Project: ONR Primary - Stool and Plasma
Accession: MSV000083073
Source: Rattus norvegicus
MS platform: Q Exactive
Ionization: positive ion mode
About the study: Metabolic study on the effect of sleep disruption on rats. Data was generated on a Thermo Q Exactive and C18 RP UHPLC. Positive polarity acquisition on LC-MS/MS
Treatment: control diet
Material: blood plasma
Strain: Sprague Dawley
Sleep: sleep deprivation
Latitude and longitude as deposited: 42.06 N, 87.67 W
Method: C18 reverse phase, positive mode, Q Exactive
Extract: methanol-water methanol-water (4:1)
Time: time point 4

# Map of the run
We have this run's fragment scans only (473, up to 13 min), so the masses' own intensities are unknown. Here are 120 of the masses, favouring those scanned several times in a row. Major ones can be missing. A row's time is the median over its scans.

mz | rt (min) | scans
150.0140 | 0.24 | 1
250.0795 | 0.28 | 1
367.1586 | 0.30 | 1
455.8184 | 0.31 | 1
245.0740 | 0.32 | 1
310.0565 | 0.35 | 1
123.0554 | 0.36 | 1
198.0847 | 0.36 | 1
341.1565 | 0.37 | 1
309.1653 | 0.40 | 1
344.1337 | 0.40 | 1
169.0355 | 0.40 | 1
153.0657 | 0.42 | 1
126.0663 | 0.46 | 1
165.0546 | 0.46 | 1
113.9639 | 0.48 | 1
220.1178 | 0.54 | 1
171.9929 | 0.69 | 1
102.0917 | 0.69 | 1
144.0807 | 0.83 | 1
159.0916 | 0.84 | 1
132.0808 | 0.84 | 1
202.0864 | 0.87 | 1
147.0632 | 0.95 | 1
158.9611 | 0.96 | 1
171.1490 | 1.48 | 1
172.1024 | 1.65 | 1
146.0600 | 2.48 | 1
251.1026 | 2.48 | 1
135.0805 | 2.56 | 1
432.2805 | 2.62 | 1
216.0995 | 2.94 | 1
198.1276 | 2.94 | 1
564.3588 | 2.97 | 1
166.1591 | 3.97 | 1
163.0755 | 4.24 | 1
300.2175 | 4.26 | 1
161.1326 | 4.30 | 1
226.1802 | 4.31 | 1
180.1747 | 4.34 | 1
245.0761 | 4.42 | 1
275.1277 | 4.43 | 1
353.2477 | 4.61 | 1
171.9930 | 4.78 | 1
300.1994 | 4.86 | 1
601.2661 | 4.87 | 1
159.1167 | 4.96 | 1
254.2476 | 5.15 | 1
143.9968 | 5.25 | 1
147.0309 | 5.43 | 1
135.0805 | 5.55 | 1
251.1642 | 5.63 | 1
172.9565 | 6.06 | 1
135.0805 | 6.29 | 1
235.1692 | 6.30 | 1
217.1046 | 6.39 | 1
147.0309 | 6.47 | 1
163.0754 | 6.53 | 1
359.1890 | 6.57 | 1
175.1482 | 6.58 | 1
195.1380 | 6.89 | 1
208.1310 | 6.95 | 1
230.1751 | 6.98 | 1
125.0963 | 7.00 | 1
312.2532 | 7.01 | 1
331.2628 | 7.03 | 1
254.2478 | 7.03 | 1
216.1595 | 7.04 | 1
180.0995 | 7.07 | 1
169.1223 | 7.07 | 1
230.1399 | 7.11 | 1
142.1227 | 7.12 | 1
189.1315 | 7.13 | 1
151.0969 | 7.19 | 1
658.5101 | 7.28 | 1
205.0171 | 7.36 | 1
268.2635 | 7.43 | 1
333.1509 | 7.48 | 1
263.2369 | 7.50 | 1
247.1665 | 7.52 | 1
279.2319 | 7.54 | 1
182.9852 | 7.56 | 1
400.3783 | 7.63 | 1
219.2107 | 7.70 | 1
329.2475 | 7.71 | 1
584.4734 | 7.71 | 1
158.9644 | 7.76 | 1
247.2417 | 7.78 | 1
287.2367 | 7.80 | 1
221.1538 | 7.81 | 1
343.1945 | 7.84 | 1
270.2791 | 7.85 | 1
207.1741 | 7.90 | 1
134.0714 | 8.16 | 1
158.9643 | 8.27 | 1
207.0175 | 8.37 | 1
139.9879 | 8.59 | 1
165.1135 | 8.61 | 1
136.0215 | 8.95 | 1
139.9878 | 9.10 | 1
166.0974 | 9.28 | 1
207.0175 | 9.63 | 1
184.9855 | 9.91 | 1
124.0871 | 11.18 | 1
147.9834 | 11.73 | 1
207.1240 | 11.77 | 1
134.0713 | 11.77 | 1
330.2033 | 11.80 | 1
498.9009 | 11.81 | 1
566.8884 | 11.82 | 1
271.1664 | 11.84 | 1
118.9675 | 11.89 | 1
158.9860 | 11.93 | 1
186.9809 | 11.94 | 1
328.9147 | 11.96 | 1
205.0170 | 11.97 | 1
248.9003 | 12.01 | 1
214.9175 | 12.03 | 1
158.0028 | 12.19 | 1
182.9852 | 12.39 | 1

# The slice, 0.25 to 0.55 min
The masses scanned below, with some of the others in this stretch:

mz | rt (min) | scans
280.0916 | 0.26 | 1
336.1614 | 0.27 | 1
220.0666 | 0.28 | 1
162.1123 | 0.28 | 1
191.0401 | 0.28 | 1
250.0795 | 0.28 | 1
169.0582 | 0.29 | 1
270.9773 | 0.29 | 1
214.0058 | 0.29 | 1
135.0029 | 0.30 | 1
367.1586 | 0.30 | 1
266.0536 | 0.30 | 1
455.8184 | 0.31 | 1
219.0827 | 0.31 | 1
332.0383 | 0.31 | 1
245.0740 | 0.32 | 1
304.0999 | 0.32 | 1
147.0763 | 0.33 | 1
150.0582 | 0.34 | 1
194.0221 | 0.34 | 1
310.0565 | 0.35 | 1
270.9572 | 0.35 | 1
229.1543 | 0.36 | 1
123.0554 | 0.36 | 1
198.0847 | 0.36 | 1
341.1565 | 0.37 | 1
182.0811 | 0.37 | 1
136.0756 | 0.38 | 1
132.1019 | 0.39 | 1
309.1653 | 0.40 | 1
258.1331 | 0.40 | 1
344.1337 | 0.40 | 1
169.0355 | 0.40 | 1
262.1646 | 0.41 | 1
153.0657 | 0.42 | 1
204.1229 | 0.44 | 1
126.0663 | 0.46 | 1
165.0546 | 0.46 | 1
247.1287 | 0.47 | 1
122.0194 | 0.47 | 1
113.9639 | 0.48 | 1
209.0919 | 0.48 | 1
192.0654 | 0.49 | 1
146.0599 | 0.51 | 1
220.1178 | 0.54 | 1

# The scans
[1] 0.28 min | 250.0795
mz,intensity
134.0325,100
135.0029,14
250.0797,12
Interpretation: Tentatively Deoxycytidine, N=c1ccn(C2CC(O)C(CO)O2)c(O)n1 or a related isomer (C9H13N3O4, [M+Na]+). Confidence 0.56.
Ranked candidates for C9H13N3O4 [M+Na]+:
  49% Deoxycytidine, N=c1ccn(C2CC(O)C(CO)O2)c(O)n1
  51% other
Peaks:
  134.0325 = C4H5N3NaO+ loss of C5H8O3
  250.0797 = precursor

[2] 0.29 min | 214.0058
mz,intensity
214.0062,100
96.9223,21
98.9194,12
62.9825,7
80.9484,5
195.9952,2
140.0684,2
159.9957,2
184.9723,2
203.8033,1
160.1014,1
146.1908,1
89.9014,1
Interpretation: Likely inorganic or metal-containing ion. Confidence 0.80.

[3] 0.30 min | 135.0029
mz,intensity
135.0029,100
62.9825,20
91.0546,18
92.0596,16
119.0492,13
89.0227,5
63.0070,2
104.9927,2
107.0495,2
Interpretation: Losses from the precursor: CH2O to 104.9927. No formula scored well. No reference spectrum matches.

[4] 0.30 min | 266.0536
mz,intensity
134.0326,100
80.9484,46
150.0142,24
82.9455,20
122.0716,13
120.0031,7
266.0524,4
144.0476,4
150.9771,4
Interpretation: Appears at about the same time as scan 1, and together they fit one molecule, C9H13N3O4, as [M+Na]+ there and [M+K]+ here. Tentatively Deoxycytidine, N=c1ccn(C2CC(O)C(CO)O2)c(O)n1 (C9H13N3O4, [M+K]+). This scan alone may not settle the call. Confidence 0.55.
Ranked candidates for C9H13N3O4 [M+K]+:
  55% Deoxycytidine, N=c1ccn(C2CC(O)C(CO)O2)c(O)n1
  45% other
Peaks:
  122.0716 = C6H8N3+ loss of C3H5KO4
  266.0524 = precursor

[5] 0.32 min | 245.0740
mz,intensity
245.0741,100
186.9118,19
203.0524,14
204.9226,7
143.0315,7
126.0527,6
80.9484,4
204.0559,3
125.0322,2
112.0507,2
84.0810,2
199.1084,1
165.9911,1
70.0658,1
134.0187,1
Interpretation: Likely formula C7H14N2O6 ([M+Na]+, ion C7H14N2NaO6+).

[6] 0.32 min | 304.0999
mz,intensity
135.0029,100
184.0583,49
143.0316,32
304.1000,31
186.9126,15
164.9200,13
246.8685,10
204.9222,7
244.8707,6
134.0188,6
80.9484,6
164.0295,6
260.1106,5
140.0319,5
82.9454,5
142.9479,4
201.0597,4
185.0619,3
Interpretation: Tentative composition C10H19NNaO8+. This ion alone may not settle the call. Much of the strong signal is not assigned to this ion.

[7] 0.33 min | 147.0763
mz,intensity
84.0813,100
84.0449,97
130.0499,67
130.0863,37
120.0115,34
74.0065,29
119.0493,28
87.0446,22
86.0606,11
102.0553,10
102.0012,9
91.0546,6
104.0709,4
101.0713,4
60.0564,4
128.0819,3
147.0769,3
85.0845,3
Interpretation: [M+H]+ of C5H10N2O3, probably Glutamine, NC(=O)CCC(N)C(=O)O.

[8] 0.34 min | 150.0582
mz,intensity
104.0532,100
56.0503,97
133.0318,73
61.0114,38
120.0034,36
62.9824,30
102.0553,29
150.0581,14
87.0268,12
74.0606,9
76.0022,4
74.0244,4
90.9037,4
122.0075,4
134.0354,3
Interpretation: Level 2: Methionine | C5H11NO2S | [M+H]+ | CSCCC(N)C(=O)O. Belongs to Organic acids and derivatives / Carboxylic acids and derivatives.
Peaks:
  56.0503 = C3H6N+ loss of C2H6O2S
  61.0114 = C2H5S+ loss of C3H7NO2
  74.0244 = C2H4NO2+ loss of C3H8S
  74.0606 = C3H8NO+ loss of C2H4OS
  87.0268 = C4H7S+ loss of CH5NO2
  102.0553 = C4H8NO2+ loss of CH4S
  104.0532 = C4H10NS+ loss of CH2O2
  133.0318 = C5H9O2S+ loss of NH3
  150.0581 = precursor

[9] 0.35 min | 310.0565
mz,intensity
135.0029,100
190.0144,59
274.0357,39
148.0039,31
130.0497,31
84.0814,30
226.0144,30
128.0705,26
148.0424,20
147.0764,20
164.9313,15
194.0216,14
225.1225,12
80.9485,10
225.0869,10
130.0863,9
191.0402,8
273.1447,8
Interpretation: Tentative composition C8H17NNaO8S+. This spectrum alone may not be enough to confirm it. Confidence 0.69.
Ranked candidates for C8H17NO8S [M+Na]+:
  12% O=CC(NCCS(=O)(=O)O)C(O)C(O)C(O)CO (in silico)
  88% other
Peaks:
  84.0814 = C5H10N+
  128.0705 = C6H10NO2+
  130.0497 = C5H8NO3+
  130.0863 = C6H12NO2+ loss of C2H5NaO6S
  148.0039 = C2H7NNaO3S+ loss of C6H10O5
  148.0424 = C5H10NO2S+ loss of C3H7NaO6
  190.0144 = C4H9NNaO4S+ loss of C4H8O4

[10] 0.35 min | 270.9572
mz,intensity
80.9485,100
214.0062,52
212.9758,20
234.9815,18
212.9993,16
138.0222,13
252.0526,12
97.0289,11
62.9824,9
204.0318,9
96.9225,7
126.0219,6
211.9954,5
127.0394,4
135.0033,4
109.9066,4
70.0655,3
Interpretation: Losses from the precursor: HCl to 234.9815. No formula scored well. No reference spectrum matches.

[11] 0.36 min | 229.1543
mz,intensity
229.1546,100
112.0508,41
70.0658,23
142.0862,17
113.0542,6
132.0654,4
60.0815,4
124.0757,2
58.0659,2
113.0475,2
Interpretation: Tentative composition C11H21N2O3+.

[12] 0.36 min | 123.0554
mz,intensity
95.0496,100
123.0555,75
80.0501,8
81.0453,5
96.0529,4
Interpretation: The ion is C6H7N2O+.

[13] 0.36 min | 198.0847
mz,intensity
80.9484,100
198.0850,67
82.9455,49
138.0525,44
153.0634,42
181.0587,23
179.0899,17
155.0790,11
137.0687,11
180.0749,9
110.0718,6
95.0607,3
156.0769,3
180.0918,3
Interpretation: C6H13N3O3, seen as [M+Na]+; assigned to Citrulline, NC(=O)NCCCC(N)C(=O)O.

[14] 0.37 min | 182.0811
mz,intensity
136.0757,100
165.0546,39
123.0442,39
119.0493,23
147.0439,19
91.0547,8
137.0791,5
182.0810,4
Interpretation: [M+H]+ of Tyrosine (C9H11NO3); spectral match. O=C(O)C(N)Cc1ccc(O)cc1. Class: Organic acids and derivatives > Carboxylic acids and derivatives.
Peaks:
  91.0547 = C7H7+ loss of C2H5NO3
  119.0493 = C8H7O+ loss of CH5NO2
  123.0442 = C7H7O2+ loss of C2H5NO
  136.0757 = C8H10NO+ loss of CH2O2
  147.0439 = C9H7O2+ loss of H2O + NH3
  165.0546 = C9H9O3+ loss of NH3
  182.0810 = precursor

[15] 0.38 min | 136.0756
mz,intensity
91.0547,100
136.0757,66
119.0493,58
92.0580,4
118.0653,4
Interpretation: The ion is C8H10NO+. Possibly formed in the source. Confidence 1.00.
Peaks:
  91.0547 = C7H7+ loss of CH3NO
  118.0653 = C8H8N+ loss of H2O
  119.0493 = C8H7O+ loss of NH3
  136.0757 = precursor

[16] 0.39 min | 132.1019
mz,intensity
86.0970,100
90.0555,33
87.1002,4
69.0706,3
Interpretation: The ion is C6H14NO2+. Confidence 1.00. Likely class: Carboxylic acids and derivatives.
Peaks:
  86.0970 = C5H12N+ loss of CH2O2
  90.0555 = C3H8NO2+ loss of C3H6

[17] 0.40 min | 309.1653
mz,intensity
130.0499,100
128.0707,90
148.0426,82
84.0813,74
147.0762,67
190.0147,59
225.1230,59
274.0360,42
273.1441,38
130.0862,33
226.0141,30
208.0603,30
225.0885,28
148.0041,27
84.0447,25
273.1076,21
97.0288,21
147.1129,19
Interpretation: Likely formula C12H24N2O7 ([M+H]+, ion C12H25N2O7+). Confidence 0.97. Likely class: Carboxylic acids and derivatives.
Ranked candidates for C12H24N2O7 [M+H]+:
  31% fructosyl-lysine, NC(CCCCNCC(=O)C(O)C(O)C(O)CO)C(=O)O
  5% NCCCCC(NCC1(O)OC(CO)C(O)C1O)C(=O)O
  5% NCCCCC(NCC(=O)C(O)C(O)C(O)CO)C(=O)O
  59% other
Peaks:
  84.0447 = C4H6NO+
  84.0813 = C5H10N+
  97.0288 = C5H5O2+
  128.0707 = C6H10NO2+ loss of C6H15NO5
  130.0499 = C5H8NO3+ loss of C7H17NO4
  130.0862 = C6H12NO2+ loss of C6H13NO5
  147.0762 = C5H11N2O3+ loss of C7H14O4
  147.1129 = C6H15N2O2+ loss of C6H10O5
  225.1230 = C11H17N2O3+
  273.1441 = C12H21N2O5+ loss of 2 H2O

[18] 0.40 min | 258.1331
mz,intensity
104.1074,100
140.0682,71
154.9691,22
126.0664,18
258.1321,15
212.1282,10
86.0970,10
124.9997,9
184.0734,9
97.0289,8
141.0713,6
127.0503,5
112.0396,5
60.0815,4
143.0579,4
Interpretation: The ion is C12H20NO5+. This scan alone may not settle the call.

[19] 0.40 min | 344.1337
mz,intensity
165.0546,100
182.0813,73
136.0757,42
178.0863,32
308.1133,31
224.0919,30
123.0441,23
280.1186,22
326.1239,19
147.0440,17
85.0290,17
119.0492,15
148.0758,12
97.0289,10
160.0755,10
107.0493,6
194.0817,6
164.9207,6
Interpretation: The ion is C15H22NO8+. Confidence 1.00. Likely class: Carboxylic acids and derivatives.
Peaks:
  85.0290 = C4H5O2+
  97.0289 = C5H5O2+
  107.0493 = C7H7O+
  119.0492 = C8H7O+
  123.0441 = C7H7O2+
  136.0757 = C8H10NO+
  147.0440 = C9H7O2+ loss of C6H15NO6
  148.0758 = C9H10NO+ loss of C6H12O7
  160.0755 = C10H10NO+ loss of C5H12O7
  165.0546 = C9H9O3+ loss of C6H13NO5
  178.0863 = C10H12NO2+ loss of C5H10O6
  182.0813 = C9H12NO3+ loss of C6H10O5
  194.0817 = C10H12NO3+ loss of C5H10O5
  224.0919 = C11H14NO4+ loss of C4H8O4
  280.1186 = C14H18NO5+ loss of CH2O2 + H2O
  308.1133 = C15H18NO6+ loss of 2 H2O
  326.1239 = C15H20NO7+ loss of H2O

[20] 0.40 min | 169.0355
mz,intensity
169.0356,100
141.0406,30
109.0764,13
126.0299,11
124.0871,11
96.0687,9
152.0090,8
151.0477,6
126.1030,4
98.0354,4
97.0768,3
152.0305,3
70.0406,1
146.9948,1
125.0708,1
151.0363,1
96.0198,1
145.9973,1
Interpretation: [M+H]+ of C5H4N4O3, probably Uric acid, O=c1[nH]c(=O)c2[nH]c(O)nc2[nH]1. Confidence 0.85. Likely class: Imidazopyrimidines.
Ranked candidates for C5H4N4O3 [M+H]+:
  85% Uric acid, O=c1[nH]c(=O)c2[nH]c(O)nc2[nH]1
  4% 2,4-dihydro-1H-pyrazolo[4,3-d]pyrimidine-3,5,7-trione, O=c1[nH]c(=O)c2[nH][nH]c(=O)c2[nH]1
  11% other
Peaks:
  98.0354 = C3H4N3O+ loss of C2HNO2
  126.0299 = C4H4N3O2+ loss of HNCO
  141.0406 = C4H5N4O2+ loss of CO
  169.0356 = precursor

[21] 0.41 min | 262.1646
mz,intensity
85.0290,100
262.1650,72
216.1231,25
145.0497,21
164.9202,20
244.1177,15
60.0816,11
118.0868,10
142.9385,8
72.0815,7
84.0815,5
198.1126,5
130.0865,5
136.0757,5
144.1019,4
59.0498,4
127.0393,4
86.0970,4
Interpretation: Fragments are those of a acylcarnitine. Mass fits CAR 5:0;O, C12H23NO5, as [M+H]+.
Peaks:
  59.0498 = C3H7O+
  60.0816 = C3H10N+
  72.0815 = C4H10N+ loss of C8H14O5
  84.0815 = C5H10N+ loss of C7H14O5
  85.0290 = C4H5O2+ loss of C8H19NO3
  118.0868 = C5H12NO2+ loss of C7H12O3
  127.0393 = C6H7O3+
  130.0865 = C6H12NO2+ loss of C6H12O3
  136.0757 = C8H10NO+
  144.1019 = C7H14NO2+ loss of C5H10O3
  145.0497 = C6H9O4+ loss of C6H15NO
  198.1126 = C10H16NO3+
  216.1231 = C10H18NO4+ loss of C2H6O
  262.1650 = precursor

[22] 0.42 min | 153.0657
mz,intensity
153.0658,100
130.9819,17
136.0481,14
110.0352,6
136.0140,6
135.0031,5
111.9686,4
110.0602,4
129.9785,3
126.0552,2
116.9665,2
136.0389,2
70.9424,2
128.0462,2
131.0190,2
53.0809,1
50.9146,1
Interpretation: Tentative composition C7H9N2O2+.

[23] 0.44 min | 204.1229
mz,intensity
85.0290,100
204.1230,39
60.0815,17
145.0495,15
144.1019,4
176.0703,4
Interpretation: The ion is C9H18NO4+. Confidence 1.00. Likely class: Carboxylic acids and derivatives.
Peaks:
  60.0815 = C3H10N+ loss of C6H8O4
  85.0290 = C4H5O2+ loss of C5H13NO2
  145.0495 = C6H9O4+ loss of C3H9N
  204.1230 = precursor

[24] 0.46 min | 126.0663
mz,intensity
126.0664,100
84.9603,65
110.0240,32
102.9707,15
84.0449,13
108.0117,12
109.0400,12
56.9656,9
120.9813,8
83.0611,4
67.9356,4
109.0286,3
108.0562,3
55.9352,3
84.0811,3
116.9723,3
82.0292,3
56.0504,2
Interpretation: Likely formula C5H7N3O ([M+H]+, ion C5H8N3O+).

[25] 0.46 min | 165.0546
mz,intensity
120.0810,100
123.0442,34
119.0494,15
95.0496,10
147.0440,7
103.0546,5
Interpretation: Losses from the precursor: C2H2O to 123.0442, CH2O2 to 119.0494. Small ions: 123.0442 C7H7O2+, 95.0496 C6H7O+. No formula scored well. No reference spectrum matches.

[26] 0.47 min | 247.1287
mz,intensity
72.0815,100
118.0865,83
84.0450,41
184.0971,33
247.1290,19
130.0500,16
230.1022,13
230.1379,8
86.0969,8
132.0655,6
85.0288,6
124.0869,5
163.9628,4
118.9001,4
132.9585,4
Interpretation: Tentatively gamma-glutamylvaline, CC(C)C(NC(=O)CCC(N)C(=O)O)C(=O)O (C10H18N2O5, [M+H]+). Confidence 0.70. Likely class: Carboxylic acids and derivatives.
Ranked candidates for C10H18N2O5 [M+H]+:
  70% gamma-glutamylvaline, CC(C)C(NC(=O)CCC(N)C(=O)O)C(=O)O
  4% 2-amino-5-[[(1S)-1-carboxybutyl]amino]-5-oxopentanoic acid, CCCC(NC(=O)CCC(N)C(=O)O)C(=O)O
  26% other
Peaks:
  72.0815 = C4H10N+ loss of C6H9NO5
  84.0450 = C4H6NO+ loss of C6H13NO4
  85.0288 = C4H5O2+ loss of C6H14N2O3
  86.0969 = C5H12N+ loss of C5H7NO5
  118.0865 = C5H12NO2+ loss of C5H7NO3
  130.0500 = C5H8NO3+ loss of C5H11NO2
  132.0655 = C5H10NO3+ loss of C5H9NO2
  184.0971 = C9H14NO3+ loss of CH5NO2
  230.1022 = C10H16NO5+ loss of NH3
  247.1290 = precursor

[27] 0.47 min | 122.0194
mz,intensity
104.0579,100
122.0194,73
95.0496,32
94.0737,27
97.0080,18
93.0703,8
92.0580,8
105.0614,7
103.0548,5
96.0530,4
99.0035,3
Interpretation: No formula scored well. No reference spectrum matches.

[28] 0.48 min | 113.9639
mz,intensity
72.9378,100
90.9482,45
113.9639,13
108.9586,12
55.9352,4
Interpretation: Probably not a sample metabolite as such: iron adduct ion, FeC2H4NO+. Confidence 0.97.

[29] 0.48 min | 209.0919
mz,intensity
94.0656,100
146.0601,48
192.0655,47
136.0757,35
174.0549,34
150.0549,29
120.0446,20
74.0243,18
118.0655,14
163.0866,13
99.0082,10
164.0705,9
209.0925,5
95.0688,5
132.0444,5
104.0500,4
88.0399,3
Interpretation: Putatively Kynurenine (C10H12N2O3, [M+H]+): O=C(CC(N)C(=O)O)c1ccccc1N. (Organooxygen compounds).
Peaks:
  74.0243 = C2H4NO2+ loss of C8H9NO
  88.0399 = C3H6NO2+ loss of C7H7NO
  94.0656 = C6H8N+ (*c1ccccc1N)
  99.0082 = C4H3O3+ loss of C6H10N2
  104.0500 = C7H6N+ loss of C3H7NO3
  118.0655 = C8H8N+ loss of C2H5NO3
  120.0446 = C7H6NO+ (*C(=O)c1ccccc1N)
  132.0444 = C8H6NO+ loss of C2H7NO2
  136.0757 = C8H10NO+ (*CC(=O)c1ccccc1N)
  146.0601 = C9H8NO+ loss of CH5NO2
  150.0549 = C8H8NO2+ loss of C2H5NO
  163.0866 = C9H11N2O+ loss of CH2O2
  164.0705 = C9H10NO2+ loss of CH3NO
  174.0549 = C10H8NO2+ loss of H2O + NH3
  192.0655 = C10H10NO3+ loss of NH3
  209.0925 = precursor

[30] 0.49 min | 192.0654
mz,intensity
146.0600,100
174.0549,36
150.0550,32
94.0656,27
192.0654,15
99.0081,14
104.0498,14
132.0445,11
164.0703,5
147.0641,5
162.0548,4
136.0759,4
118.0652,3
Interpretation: Appears at about the same time as scan 29, and together they fit one molecule, C10H12N2O3, as [M+H]+ there and [M+H-NH3]+ here. The ion is then C10H10NO3+.
Peaks:
  94.0656 = C6H8N+ loss of C4H2O3
  99.0081 = C4H3O3+ loss of C6H7N
  104.0498 = C7H6N+ loss of C3H4O3
  132.0445 = C8H6NO+ loss of C2H4O2
  146.0600 = C9H8NO+ loss of CH2O2
  150.0550 = C8H8NO2+ loss of C2H2O
  162.0548 = C9H8NO2+ loss of CH2O
  164.0703 = C9H10NO2+ loss of CO
  174.0549 = C10H8NO2+ loss of H2O
  192.0654 = precursor

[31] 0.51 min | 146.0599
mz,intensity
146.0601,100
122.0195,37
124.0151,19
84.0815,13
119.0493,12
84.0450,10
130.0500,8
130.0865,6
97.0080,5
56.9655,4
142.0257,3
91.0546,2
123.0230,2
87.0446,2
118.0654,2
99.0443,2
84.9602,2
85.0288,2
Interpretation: The ion is C9H8NO+. This scan alone may not settle the call.

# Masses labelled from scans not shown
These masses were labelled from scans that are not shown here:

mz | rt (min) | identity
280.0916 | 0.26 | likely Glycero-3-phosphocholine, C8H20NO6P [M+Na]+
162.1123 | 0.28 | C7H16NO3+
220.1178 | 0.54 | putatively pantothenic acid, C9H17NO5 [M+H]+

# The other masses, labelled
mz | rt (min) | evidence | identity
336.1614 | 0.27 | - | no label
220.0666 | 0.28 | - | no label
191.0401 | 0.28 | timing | probably [M+2Na-H]+ of the molecule that gives 147.0763 (likely Glutamine)
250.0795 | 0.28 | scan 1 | tentatively Deoxycytidine or an isomer, C9H13N3O4 [M+Na]+
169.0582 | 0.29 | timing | probably [M+Na]+ of the molecule that gives 147.0763 (likely Glutamine)
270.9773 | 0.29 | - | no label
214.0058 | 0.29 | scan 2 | probably an inorganic or metal-containing ion
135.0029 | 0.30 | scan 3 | no label
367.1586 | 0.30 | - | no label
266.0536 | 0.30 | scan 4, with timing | probably [M+K]+ of the molecule that gives 250.0795 (tentatively Deoxycytidine or an isomer)
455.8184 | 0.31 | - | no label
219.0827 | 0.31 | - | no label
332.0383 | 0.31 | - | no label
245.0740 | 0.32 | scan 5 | probably C7H14N2O6 [M+Na]+
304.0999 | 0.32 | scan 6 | tentatively C10H19NNaO8+ (the spectrum may be mixed)
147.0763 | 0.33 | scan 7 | likely Glutamine, C5H10N2O3 [M+H]+
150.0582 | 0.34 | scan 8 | putatively Methionine, C5H11NO2S [M+H]+
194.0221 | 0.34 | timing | probably [M+2Na-H]+ of the molecule that gives 150.0582 (putatively Methionine)
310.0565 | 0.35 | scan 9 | tentatively C8H17NNaO8S+
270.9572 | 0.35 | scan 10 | no label
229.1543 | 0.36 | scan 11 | tentatively C11H21N2O3+
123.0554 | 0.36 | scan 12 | probably C6H7N2O+
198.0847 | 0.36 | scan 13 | likely Citrulline, C6H13N3O3 [M+Na]+
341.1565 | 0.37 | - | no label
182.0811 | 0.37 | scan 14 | putatively Tyrosine, C9H11NO3 [M+H]+
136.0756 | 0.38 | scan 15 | C8H10NO+
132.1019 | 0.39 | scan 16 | C6H14NO2+
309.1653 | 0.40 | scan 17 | probably C12H24N2O7 [M+H]+
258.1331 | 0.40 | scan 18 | probably C12H20NO5+
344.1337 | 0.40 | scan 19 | C15H22NO8+
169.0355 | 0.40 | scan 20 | likely Uric acid, C5H4N4O3 [M+H]+
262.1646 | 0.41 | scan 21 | CAR 5:0;O, C12H23NO5 [M+H]+
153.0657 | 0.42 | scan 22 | tentatively C7H9N2O2+
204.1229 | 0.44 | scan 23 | C9H18NO4+
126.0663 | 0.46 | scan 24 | probably C5H7N3O [M+H]+
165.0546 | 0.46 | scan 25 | no label
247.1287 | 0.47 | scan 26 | tentatively gamma-glutamylvaline, C10H18N2O5 [M+H]+
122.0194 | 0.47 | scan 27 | no label
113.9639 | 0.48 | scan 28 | probably an iron adduct ion
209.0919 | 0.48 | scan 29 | putatively Kynurenine, C10H12N2O3 [M+H]+
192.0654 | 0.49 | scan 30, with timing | probably [M+H-NH3]+ of the molecule that gives 209.0919 (putatively Kynurenine)
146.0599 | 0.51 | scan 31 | probably C9H8NO+

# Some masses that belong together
- At 0.28 min, 2 masses probably come from one molecule, tentatively Deoxycytidine or an isomer (C9H13N3O4): 250.0795 [M+Na]+ and 266.0536 [M+K]+.
- At 0.33 min, 3 masses probably come from one molecule, likely Glutamine (C5H10N2O3): 147.0763 [M+H]+, 169.0582 [M+Na]+ and 191.0401 [M+2Na-H]+.
- At 0.34 min, 2 masses probably come from one molecule, putatively Methionine (C5H11NO2S): 150.0582 [M+H]+ and 194.0221 [M+2Na-H]+.
- At 0.48 min, 2 masses probably come from one molecule, putatively Kynurenine (C10H12N2O3): 209.0919 [M+H]+ and 192.0654 [M+H-NH3]+.